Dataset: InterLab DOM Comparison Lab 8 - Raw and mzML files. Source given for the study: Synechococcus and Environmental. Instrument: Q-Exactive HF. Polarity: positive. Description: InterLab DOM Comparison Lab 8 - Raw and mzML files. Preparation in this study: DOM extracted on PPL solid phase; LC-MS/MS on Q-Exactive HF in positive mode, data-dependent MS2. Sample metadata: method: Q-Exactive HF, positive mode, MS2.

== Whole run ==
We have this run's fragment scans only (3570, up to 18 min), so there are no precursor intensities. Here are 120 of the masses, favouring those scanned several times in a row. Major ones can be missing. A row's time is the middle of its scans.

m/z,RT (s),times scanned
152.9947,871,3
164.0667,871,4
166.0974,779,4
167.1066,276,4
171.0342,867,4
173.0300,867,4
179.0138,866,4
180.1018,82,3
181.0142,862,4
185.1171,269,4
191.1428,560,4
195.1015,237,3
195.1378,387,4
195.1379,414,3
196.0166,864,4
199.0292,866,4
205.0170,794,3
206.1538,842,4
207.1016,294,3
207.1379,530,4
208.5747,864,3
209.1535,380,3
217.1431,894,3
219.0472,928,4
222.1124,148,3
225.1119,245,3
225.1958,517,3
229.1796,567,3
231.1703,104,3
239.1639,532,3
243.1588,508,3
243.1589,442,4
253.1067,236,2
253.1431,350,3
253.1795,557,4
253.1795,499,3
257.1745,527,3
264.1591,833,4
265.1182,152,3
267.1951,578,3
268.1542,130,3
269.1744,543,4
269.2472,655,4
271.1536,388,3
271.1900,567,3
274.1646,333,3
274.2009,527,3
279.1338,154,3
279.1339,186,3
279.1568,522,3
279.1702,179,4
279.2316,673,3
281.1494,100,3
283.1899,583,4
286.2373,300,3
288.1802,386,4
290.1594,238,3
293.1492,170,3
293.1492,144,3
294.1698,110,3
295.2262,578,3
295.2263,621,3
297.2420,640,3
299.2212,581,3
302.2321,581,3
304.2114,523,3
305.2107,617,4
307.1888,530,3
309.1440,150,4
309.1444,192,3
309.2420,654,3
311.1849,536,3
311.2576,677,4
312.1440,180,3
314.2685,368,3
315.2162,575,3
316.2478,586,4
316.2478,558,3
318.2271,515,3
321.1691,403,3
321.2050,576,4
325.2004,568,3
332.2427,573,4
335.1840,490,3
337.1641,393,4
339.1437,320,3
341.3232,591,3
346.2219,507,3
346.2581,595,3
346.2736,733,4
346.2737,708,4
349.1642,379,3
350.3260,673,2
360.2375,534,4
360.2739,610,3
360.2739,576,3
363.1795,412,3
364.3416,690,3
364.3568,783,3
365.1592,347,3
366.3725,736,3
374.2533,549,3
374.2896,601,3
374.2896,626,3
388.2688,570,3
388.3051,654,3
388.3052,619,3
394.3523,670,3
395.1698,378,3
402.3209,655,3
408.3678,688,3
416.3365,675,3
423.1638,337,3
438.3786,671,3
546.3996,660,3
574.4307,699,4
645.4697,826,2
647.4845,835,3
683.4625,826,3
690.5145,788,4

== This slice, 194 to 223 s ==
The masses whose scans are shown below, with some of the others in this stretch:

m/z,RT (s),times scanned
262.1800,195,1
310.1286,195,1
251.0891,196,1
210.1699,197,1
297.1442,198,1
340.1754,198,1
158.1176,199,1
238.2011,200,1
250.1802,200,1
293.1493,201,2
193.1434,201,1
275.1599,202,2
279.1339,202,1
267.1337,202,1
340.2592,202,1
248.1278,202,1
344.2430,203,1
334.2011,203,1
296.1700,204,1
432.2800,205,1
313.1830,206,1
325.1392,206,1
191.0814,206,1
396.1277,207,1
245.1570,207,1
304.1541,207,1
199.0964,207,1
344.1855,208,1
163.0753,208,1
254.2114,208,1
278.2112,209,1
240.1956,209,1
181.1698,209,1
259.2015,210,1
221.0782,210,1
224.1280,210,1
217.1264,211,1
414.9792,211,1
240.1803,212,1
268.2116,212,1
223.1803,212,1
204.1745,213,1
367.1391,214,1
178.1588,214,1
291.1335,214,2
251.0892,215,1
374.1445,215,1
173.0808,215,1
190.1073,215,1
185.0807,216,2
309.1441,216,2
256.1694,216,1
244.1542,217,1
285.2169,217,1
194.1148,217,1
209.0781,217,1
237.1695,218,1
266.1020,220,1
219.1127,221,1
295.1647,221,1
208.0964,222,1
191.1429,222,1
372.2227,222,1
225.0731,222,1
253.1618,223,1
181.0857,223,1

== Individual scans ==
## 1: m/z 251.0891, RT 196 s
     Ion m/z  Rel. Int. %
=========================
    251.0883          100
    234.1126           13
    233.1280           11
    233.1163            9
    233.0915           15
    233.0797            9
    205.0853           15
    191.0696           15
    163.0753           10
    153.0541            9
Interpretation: Ion formula probably C11H16NaO5+. Another ion of the same compound would help confirm this.

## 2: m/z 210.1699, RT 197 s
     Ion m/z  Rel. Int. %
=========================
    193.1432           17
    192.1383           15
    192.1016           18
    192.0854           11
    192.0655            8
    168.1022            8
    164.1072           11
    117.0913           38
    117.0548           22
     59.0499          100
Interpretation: Ion C9H24NO4+, likely [M+NH4]+ of C9H20O4; structure open. (p = 0.96).
Peak assignments: 193.1432: C9H21O4+ loss of NH3 | 117.0913: C6H13O2+ | 59.0499: C3H7O+

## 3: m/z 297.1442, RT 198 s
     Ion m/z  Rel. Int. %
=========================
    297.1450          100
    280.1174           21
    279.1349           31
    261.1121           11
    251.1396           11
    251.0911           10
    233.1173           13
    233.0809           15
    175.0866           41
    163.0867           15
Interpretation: Ion formula probably C14H21N2O5+. (p = 0.87).
Peak assignments: 297.1450: precursor | 280.1174: C14H18NO5+ loss of NH3 | 279.1349: C14H19N2O4+ loss of H2O | 251.1396: C13H19N2O3+ loss of CH2O2 | 251.0911: C13H15O5+ loss of CH6N2 | 233.0809: C13H13O4+ | 175.0866: C10H11N2O+ | 163.0867: C9H11N2O+

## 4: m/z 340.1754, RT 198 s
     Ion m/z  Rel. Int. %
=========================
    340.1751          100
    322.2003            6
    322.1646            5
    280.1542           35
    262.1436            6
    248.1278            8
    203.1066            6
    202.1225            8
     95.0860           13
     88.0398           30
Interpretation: Ion C17H26NO6+, likely [M+H]+ of C17H25NO6; structure open. (p = 0.77). Class: Carboxylic acids and derivatives.
Peak assignments: 340.1751: precursor | 322.1646: C17H24NO5+ loss of H2O | 280.1542: C15H22NO4+ loss of C2H4O2 | 262.1436: C15H20NO3+ loss of C2H6O3 | 248.1278: C14H18NO3+ loss of C3H8O3 | 203.1066: C13H15O2+ | 202.1225: C13H16NO+ | 95.0860: C7H11+ | 88.0398: C3H6NO2+

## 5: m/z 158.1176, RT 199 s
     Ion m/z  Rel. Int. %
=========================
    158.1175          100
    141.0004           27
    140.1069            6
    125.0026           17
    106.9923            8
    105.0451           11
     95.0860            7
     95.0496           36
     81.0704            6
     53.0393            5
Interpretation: Ion C8H16NO2+, likely [M+H]+ of C8H15NO2; structure open.

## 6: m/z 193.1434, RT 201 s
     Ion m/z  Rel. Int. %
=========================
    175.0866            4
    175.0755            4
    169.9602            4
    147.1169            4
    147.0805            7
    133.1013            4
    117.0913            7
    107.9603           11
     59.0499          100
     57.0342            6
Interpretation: Elutes with scan 2, and the two masses fit one molecule, C9H20O4, as [M+NH4]+ there and [M+H]+ here. That would make the ion C9H21O4+.
Peak assignments: 117.0913: C6H13O2+ loss of C3H8O2 | 59.0499: C3H7O+ | 57.0342: C3H5O+
Chance of each structure for C9H20O4 [M+H]+: 2-[2-(2-hydroxypropoxy)propoxy]propan-1-ol, CC(O)COC(C)COC(C)CO, p=0.33 | 3-[3-(3-hydroxypropoxy)propoxy]propan-1-ol, OCCCOCCCOCCCO, p=0.07 | none of these, p=0.60

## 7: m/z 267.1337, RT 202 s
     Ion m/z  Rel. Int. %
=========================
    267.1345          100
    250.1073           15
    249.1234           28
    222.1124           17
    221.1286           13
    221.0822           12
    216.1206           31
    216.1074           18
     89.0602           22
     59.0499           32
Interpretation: The ion is C13H19N2O4+. (p = 0.94).
Peak assignments: 267.1345: precursor | 250.1073: C13H16NO4+ loss of NH3 | 249.1234: C13H17N2O3+ loss of H2O | 222.1124: C12H16NO3+ loss of CH3NO | 221.1286: C12H17N2O2+ loss of CH2O2 | 89.0602: C4H9O2+ | 59.0499: C3H7O+

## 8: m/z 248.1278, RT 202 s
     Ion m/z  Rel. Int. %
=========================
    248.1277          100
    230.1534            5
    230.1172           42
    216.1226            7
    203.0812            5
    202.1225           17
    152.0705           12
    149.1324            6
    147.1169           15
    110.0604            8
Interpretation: The ion is C14H18NO3+. (p = 1.00).
Peak assignments: 248.1277: precursor | 230.1172: C14H16NO2+ loss of H2O | 202.1225: C13H16NO+ loss of CH2O2 | 152.0705: C8H10NO2+ loss of C6H8O | 149.1324: C11H17+ loss of C3HNO3 | 147.1169: C11H15+ | 110.0604: C6H8NO+

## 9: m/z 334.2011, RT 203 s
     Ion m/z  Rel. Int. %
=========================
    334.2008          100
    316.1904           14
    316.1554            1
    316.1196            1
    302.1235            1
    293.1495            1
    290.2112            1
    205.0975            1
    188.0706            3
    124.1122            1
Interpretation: Ion C19H28NO4+, likely [M+H]+ of C19H27NO4; structure open. (p = 0.93).
Peak assignments: 334.2008: precursor | 316.1904: C19H26NO3+ loss of H2O | 290.2112: C18H28NO2+ loss of CO2 | 188.0706: C11H10NO2+ | 124.1122: C8H14N+
Chance of each structure for C19H27NO4 [M+H]+: Drotebanol, COc1ccc2c(c1OC)C13CCN(C)C(C2)C1(O)CCC(O)C3, p=0.47 | CC1CN2C(=O)C3CCCC4(O)C(O)CCC45C(=O)C1CC2C35C, p=0.04 | O=C1CC2C3CCC4CCN5CCC4(C3CCC2(C(=O)O)C1)C5O (in silico), p=0.03 | none of these, p=0.46

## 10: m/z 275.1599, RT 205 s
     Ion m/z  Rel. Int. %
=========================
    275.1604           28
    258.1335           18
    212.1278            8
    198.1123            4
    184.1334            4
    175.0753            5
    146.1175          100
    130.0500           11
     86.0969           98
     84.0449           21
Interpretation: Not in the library, but it fragments like gamma-Glutamylleucine (CC(C)CC(NC(=O)CCC(N)C(=O)O)C(=O)O) offset by +14.0157 = +CH2. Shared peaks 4, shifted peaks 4. So [M+H]+ of C12H22N2O5. Likely change: one more CH2 (methylated form or homolog). Treat the relationship as a lead only.
Peak assignments: 275.1604: precursor | 258.1335: C12H20NO5+ loss of NH3 | 212.1278: C11H18NO3+ loss of CH5NO2 | 198.1123: C10H16NO3+ loss of C2H7NO2 | 184.1334: C10H18NO2+ loss of C2H5NO3 | 146.1175: C7H16NO2+ | 130.0500: C5H8NO3+ | 86.0969: C5H12N+ | 84.0449: C4H6NO+

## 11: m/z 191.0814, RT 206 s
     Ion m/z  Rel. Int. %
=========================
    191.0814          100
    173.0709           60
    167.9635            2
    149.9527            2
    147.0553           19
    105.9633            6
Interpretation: The ion is C10H11N2O2+. (p = 1.00).
Peak assignments: 191.0814: precursor | 173.0709: C10H9N2O+ loss of H2O | 147.0553: C8H7N2O+ loss of C2H4O

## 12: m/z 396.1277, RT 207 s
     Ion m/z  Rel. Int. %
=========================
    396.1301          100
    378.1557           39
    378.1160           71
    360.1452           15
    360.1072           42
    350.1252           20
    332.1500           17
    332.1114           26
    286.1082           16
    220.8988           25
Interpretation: Losses from the precursor: 2 H2O to 360.1072, CH2O2 + H2O to 332.1114. Formula: undetermined. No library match.

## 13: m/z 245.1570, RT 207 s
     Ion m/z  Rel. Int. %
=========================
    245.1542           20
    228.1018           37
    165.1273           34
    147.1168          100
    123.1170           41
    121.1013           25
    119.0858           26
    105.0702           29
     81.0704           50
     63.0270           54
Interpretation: Fragments with one fitting formula: 123.1170 C9H15+, 81.0704 C6H9+. Formula: undetermined. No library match.

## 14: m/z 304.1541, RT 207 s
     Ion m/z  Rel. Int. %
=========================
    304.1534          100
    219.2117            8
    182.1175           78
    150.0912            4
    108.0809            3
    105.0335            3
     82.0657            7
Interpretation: Tentative: Cocaine (C17H21NO4, [M+H]+), C(=O)(OC1CC2CCC(C1C(=O)OC)N2C)c1ccccc1, or a close isomer.
Peak assignments: 304.1534: precursor | 182.1175: C10H16NO2+ | 150.0912: C9H12NO+ | 108.0809: C7H10N+ | 105.0335: C7H5O+ | 82.0657: C5H8N+

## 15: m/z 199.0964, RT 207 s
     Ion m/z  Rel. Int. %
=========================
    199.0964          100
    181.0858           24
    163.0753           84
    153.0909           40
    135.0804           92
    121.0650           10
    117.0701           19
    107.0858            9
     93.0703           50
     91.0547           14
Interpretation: The ion is C10H15O4+. (p = 1.00).
Peak assignments: 199.0964: precursor | 181.0858: C10H13O3+ loss of H2O | 163.0753: C10H11O2+ loss of 2 H2O | 153.0909: C9H13O2+ loss of CH2O2 | 135.0804: C9H11O+ loss of CH2O2 + H2O | 121.0650: C8H9O+ loss of C2H6O3 | 117.0701: C9H9+ | 107.0858: C8H11+ loss of C2H4O4 | 93.0703: C7H9+ | 91.0547: C7H7+

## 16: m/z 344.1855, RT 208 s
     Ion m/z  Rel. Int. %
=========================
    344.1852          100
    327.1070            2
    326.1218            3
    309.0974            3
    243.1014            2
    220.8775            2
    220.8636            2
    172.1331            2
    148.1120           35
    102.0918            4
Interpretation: Ion formula probably C20H26NO4+. (p = 0.65).
Peak assignments: 344.1852: precursor | 243.1014: C15H15O3+ | 172.1331: C9H18NO2+ | 148.1120: C10H14N+ | 102.0918: C5H12NO+

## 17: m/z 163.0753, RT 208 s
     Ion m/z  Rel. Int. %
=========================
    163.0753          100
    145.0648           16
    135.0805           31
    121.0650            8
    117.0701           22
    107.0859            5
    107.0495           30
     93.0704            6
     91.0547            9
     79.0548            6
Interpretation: The ion is C10H11O2+. (p = 1.00).
Peak assignments: 163.0753: precursor | 145.0648: C10H9O+ loss of H2O | 135.0805: C9H11O+ loss of CO | 121.0650: C8H9O+ loss of C2H2O | 117.0701: C9H9+ loss of CH2O2 | 107.0859: C8H11+ loss of C2O2 | 107.0495: C7H7O+ loss of C3H4O | 93.0704: C7H9+ loss of C3H2O2 | 91.0547: C7H7+ loss of C3H4O2 | 79.0548: C6H7+ loss of C4H4O2

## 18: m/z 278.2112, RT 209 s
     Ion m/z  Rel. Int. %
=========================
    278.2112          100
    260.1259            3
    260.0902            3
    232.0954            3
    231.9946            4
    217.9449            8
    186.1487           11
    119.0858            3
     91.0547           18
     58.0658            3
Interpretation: Ion C17H28NO2+, likely [M]+ of C17H28NO2; structure open. This scan alone may not settle the call. (p = 0.85).
Peak assignments: 278.2112: precursor | 186.1487: C10H20NO2+ loss of C7H8 | 119.0858: C9H11+ | 91.0547: C7H7+ | 58.0658: C3H8N+
Chance of each structure: C[N+](C)(CCCCCCCC(=O)O)Cc1ccccc1 as [M]+ (in silico), p=0.16 | 10-(benzylamino)decanoic acid, O=C(O)CCCCCCCCCNCc1ccccc1 as [M+H]+, p=0.04 | none of these, p=0.80

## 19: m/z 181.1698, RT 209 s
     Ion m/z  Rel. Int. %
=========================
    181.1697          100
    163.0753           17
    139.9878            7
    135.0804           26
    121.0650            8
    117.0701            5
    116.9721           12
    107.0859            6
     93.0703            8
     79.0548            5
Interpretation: Fragments with one fitting formula: 107.0859 C8H11+, 93.0703 C7H9+, 79.0548 C6H7+. Formula: undetermined. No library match.

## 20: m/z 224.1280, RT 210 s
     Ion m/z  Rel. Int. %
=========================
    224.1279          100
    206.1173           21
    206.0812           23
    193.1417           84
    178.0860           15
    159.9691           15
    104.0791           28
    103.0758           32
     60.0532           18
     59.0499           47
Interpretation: Ion formula probably C12H18NO3+.

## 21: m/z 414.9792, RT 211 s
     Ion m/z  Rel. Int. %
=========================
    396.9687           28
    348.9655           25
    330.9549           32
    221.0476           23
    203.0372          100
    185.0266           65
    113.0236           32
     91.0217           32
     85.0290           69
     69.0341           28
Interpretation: Losses from the precursor: H2O to 396.9687. Fragments with one fitting formula: 113.0236 C5H5O3+, 85.0290 C4H5O2+. Formula: undetermined. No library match.

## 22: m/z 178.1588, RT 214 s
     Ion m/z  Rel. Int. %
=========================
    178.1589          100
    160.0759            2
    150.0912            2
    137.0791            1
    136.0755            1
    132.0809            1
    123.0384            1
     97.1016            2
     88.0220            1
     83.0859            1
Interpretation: Ion formula probably C12H20N+.

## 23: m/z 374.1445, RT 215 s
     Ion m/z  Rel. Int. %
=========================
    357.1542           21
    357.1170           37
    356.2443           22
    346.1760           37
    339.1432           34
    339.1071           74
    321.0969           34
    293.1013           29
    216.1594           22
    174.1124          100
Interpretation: The ion is C16H24NO9+. (p = 0.95).
Peak assignments: 339.1071: C16H19O8+ loss of H2O + NH3 | 321.0969: C16H17O7+ loss of 2 H2O + NH3 | 174.1124: C8H16NO3+

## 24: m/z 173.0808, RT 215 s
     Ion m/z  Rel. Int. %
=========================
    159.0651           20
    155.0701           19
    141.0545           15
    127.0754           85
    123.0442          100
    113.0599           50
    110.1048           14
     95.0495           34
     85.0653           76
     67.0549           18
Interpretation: The ion is C8H13O4+. (p = 1.00).
Peak assignments: 159.0651: C7H11O4+ loss of CH2 | 155.0701: C8H11O3+ loss of H2O | 141.0545: C7H9O3+ loss of CH4O | 127.0754: C7H11O2+ loss of CH2O2 | 123.0442: C7H7O2+ | 113.0599: C6H9O2+ loss of C2H4O2 | 95.0495: C6H7O+ loss of C2H6O3 | 85.0653: C5H9O+ loss of C3H4O3 | 67.0549: C5H7+

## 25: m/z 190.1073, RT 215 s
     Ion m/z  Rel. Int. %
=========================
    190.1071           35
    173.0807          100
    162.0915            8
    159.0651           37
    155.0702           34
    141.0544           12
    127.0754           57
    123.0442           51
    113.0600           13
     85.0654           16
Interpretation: Ion C8H16NO4+, likely [M+NH4]+ of C8H12O4; structure open. (p = 0.96).
Peak assignments: 190.1071: precursor | 173.0807: C8H13O4+ loss of NH3 | 159.0651: C7H11O4+ loss of CH5N | 155.0702: C8H11O3+ loss of H2O + NH3 | 141.0544: C7H9O3+ | 127.0754: C7H11O2+ loss of CH5NO2 | 123.0442: C7H7O2+ | 113.0600: C6H9O2+ loss of C2H7NO2 | 85.0654: C5H9O+
Chance of each structure for C8H12O4 [M+NH4]+: methyl 5,5-dimethyl-2-oxooxolane-3-carboxylate, COC(=O)C1CC(C)(C)OC1=O, p=0.13 | methyl (2R,3R)-2,3-dimethyl-5-oxooxolane-2-carboxylate, COC(=O)C1(C)OC(=O)CC1C, p=0.03 | none of these, p=0.84

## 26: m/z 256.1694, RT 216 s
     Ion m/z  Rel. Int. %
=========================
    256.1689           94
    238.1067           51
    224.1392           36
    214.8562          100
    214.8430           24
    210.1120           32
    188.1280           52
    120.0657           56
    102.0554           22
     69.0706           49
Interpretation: Formula: undetermined. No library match.

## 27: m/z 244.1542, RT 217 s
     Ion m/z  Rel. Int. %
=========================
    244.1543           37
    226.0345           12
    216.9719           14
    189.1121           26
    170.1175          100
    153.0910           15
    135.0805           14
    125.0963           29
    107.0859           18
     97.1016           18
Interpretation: The ion is C12H22NO4+. (p = 1.00).
Peak assignments: 244.1543: precursor | 189.1121: C9H17O4+ loss of C3H5N | 170.1175: C9H16NO2+ loss of C3H6O2 | 153.0910: C9H13O2+ loss of C3H9NO2 | 135.0805: C9H11O+ | 125.0963: C8H13O+ | 107.0859: C8H11+ | 97.1016: C7H13+

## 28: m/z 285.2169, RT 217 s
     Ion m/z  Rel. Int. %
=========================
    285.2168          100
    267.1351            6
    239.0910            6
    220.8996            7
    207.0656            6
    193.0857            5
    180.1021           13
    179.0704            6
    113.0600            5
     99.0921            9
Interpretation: Fragments with one fitting formula: 113.0600 C6H9O2+, 99.0921 C5H11N2+. Formula: undetermined. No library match.

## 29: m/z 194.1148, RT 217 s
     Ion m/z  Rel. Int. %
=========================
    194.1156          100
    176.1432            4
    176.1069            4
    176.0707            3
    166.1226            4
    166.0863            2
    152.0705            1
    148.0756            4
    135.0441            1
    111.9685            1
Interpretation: The ion is C9H17NNaO2+. Another ion of the same compound would help confirm this.

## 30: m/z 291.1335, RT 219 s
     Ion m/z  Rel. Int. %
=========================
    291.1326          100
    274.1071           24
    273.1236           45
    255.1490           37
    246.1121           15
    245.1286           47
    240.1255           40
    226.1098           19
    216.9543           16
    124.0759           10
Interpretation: The ion is C15H19N2O4+. (p = 0.98).
Peak assignments: 291.1326: precursor | 274.1071: C15H16NO4+ loss of NH3 | 273.1236: C15H17N2O3+ loss of H2O | 246.1121: C14H16NO3+ loss of CH3NO | 245.1286: C14H17N2O2+ loss of CH2O2 | 226.1098: C14H14N2O+• | 124.0759: C7H10NO+

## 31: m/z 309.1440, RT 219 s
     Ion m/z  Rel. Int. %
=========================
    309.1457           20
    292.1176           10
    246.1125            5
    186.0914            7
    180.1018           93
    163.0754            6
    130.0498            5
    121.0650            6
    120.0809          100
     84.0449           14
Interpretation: Ion C15H21N2O5+, likely [M+H]+ of C15H20N2O5; structure open. (p = 1.00).
Peak assignments: 309.1457: precursor | 292.1176: C15H18NO5+ loss of NH3 | 246.1125: C14H16NO3+ loss of CH5NO2 | 186.0914: C12H12NO+ | 180.1018: C10H14NO2+ | 163.0754: C10H11O2+ | 130.0498: C5H8NO3+ | 121.0650: C8H9O+ | 120.0809: C8H10N+ | 84.0449: C4H6NO+
Chance of each structure for C15H20N2O5 [M+H]+: COC(=O)C(Cc1ccccc1)NC(=O)CCC(N)C(=O)O (in silico), p=0.23 | none of these, p=0.77

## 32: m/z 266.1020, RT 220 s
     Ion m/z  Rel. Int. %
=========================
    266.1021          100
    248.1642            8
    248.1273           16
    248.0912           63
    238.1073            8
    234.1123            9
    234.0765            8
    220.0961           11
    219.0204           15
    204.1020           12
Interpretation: Ion C13H16NO5+, likely [M+H]+ of C13H15NO5; structure open. (p = 0.83).
Peak assignments: 266.1021: precursor | 248.0912: C13H14NO4+ loss of H2O | 238.1073: C12H16NO4+ loss of CO | 234.0765: C12H12NO4+ loss of CH4O | 204.1020: C12H14NO2+ loss of CH2O3

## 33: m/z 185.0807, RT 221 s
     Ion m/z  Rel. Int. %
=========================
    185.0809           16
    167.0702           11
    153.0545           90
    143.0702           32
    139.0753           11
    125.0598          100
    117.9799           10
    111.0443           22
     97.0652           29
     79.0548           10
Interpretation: The ion is C9H13O4+. (p = 1.00).
Peak assignments: 185.0809: precursor | 167.0702: C9H11O3+ loss of H2O | 153.0545: C8H9O3+ loss of CH4O | 143.0702: C7H11O3+ loss of C2H2O | 139.0753: C8H11O2+ loss of CH2O2 | 125.0598: C7H9O2+ loss of C2H4O2 | 111.0443: C6H7O2+ loss of C3H6O2 | 97.0652: C6H9O+ loss of C3H4O3 | 79.0548: C6H7+

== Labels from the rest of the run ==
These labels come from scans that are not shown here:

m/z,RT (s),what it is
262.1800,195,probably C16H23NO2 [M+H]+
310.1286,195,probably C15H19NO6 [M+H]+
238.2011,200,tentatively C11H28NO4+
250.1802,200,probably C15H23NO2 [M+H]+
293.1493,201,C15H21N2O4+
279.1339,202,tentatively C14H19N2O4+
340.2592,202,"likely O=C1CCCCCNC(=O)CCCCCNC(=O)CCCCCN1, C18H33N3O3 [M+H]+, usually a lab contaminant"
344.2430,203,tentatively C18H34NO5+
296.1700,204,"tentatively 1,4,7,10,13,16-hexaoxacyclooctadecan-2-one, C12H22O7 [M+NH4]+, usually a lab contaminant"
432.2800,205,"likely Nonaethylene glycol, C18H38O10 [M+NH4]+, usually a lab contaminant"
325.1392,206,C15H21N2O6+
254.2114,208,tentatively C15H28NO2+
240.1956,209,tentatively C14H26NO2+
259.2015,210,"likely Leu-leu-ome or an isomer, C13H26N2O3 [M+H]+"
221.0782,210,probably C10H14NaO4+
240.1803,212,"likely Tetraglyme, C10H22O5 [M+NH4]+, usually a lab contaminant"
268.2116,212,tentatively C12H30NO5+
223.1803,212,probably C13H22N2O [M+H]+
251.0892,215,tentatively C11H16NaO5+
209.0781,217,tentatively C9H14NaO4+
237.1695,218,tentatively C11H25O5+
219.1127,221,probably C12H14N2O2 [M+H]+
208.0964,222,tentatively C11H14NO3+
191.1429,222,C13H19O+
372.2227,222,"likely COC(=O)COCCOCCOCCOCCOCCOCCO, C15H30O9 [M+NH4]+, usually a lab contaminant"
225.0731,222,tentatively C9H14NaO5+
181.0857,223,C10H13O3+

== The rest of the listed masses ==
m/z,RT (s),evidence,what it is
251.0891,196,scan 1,tentatively C11H16NaO5+
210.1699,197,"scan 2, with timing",probably [M+NH4]+ of the molecule that gives 193.1434 (C9H20O4)
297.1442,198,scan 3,tentatively C14H21N2O5+
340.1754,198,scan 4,probably C17H25NO6 [M+H]+
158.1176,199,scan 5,probably C8H15NO2 [M+H]+
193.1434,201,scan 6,probably C9H20O4 [M+H]+
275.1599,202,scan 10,probably C12H22N2O5 [M+H]+
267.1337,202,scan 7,C13H19N2O4+
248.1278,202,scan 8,C14H18NO3+
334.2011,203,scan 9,probably C19H27NO4 [M+H]+
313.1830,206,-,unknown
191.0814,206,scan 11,C10H11N2O2+
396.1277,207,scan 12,unknown
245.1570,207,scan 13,unknown
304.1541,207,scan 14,"tentatively Cocaine or an isomer, C17H21NO4 [M+H]+"
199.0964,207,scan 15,C10H15O4+
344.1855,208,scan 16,tentatively C20H26NO4+
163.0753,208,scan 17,C10H11O2+
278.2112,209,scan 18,probably C17H28NO2 [M]+
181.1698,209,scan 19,unknown
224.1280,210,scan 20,tentatively C12H18NO3+
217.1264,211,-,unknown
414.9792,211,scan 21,unknown
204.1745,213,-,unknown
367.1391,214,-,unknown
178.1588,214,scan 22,tentatively C12H20N+
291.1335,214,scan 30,C15H19N2O4+
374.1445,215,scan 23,C16H24NO9+
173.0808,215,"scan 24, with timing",probably [M+H]+ of the molecule that gives 190.1073 (C8H12O4)
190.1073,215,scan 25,probably C8H12O4 [M+NH4]+
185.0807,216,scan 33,C9H13O4+
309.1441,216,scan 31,probably C15H20N2O5 [M+H]+
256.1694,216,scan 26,unknown
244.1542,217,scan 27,C12H22NO4+
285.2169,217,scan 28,unknown
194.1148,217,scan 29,probably C9H17NNaO2+
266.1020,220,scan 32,probably C13H15NO5 [M+H]+
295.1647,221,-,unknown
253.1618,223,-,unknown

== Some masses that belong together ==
- At 201 s, 2 masses probably come from one molecule, C9H20O4: 193.1434 [M+H]+ and 210.1699 [M+NH4]+.
- At 215 s, 2 masses probably come from one molecule, C8H12O4: 190.1073 [M+NH4]+ and 173.0808 [M+H]+.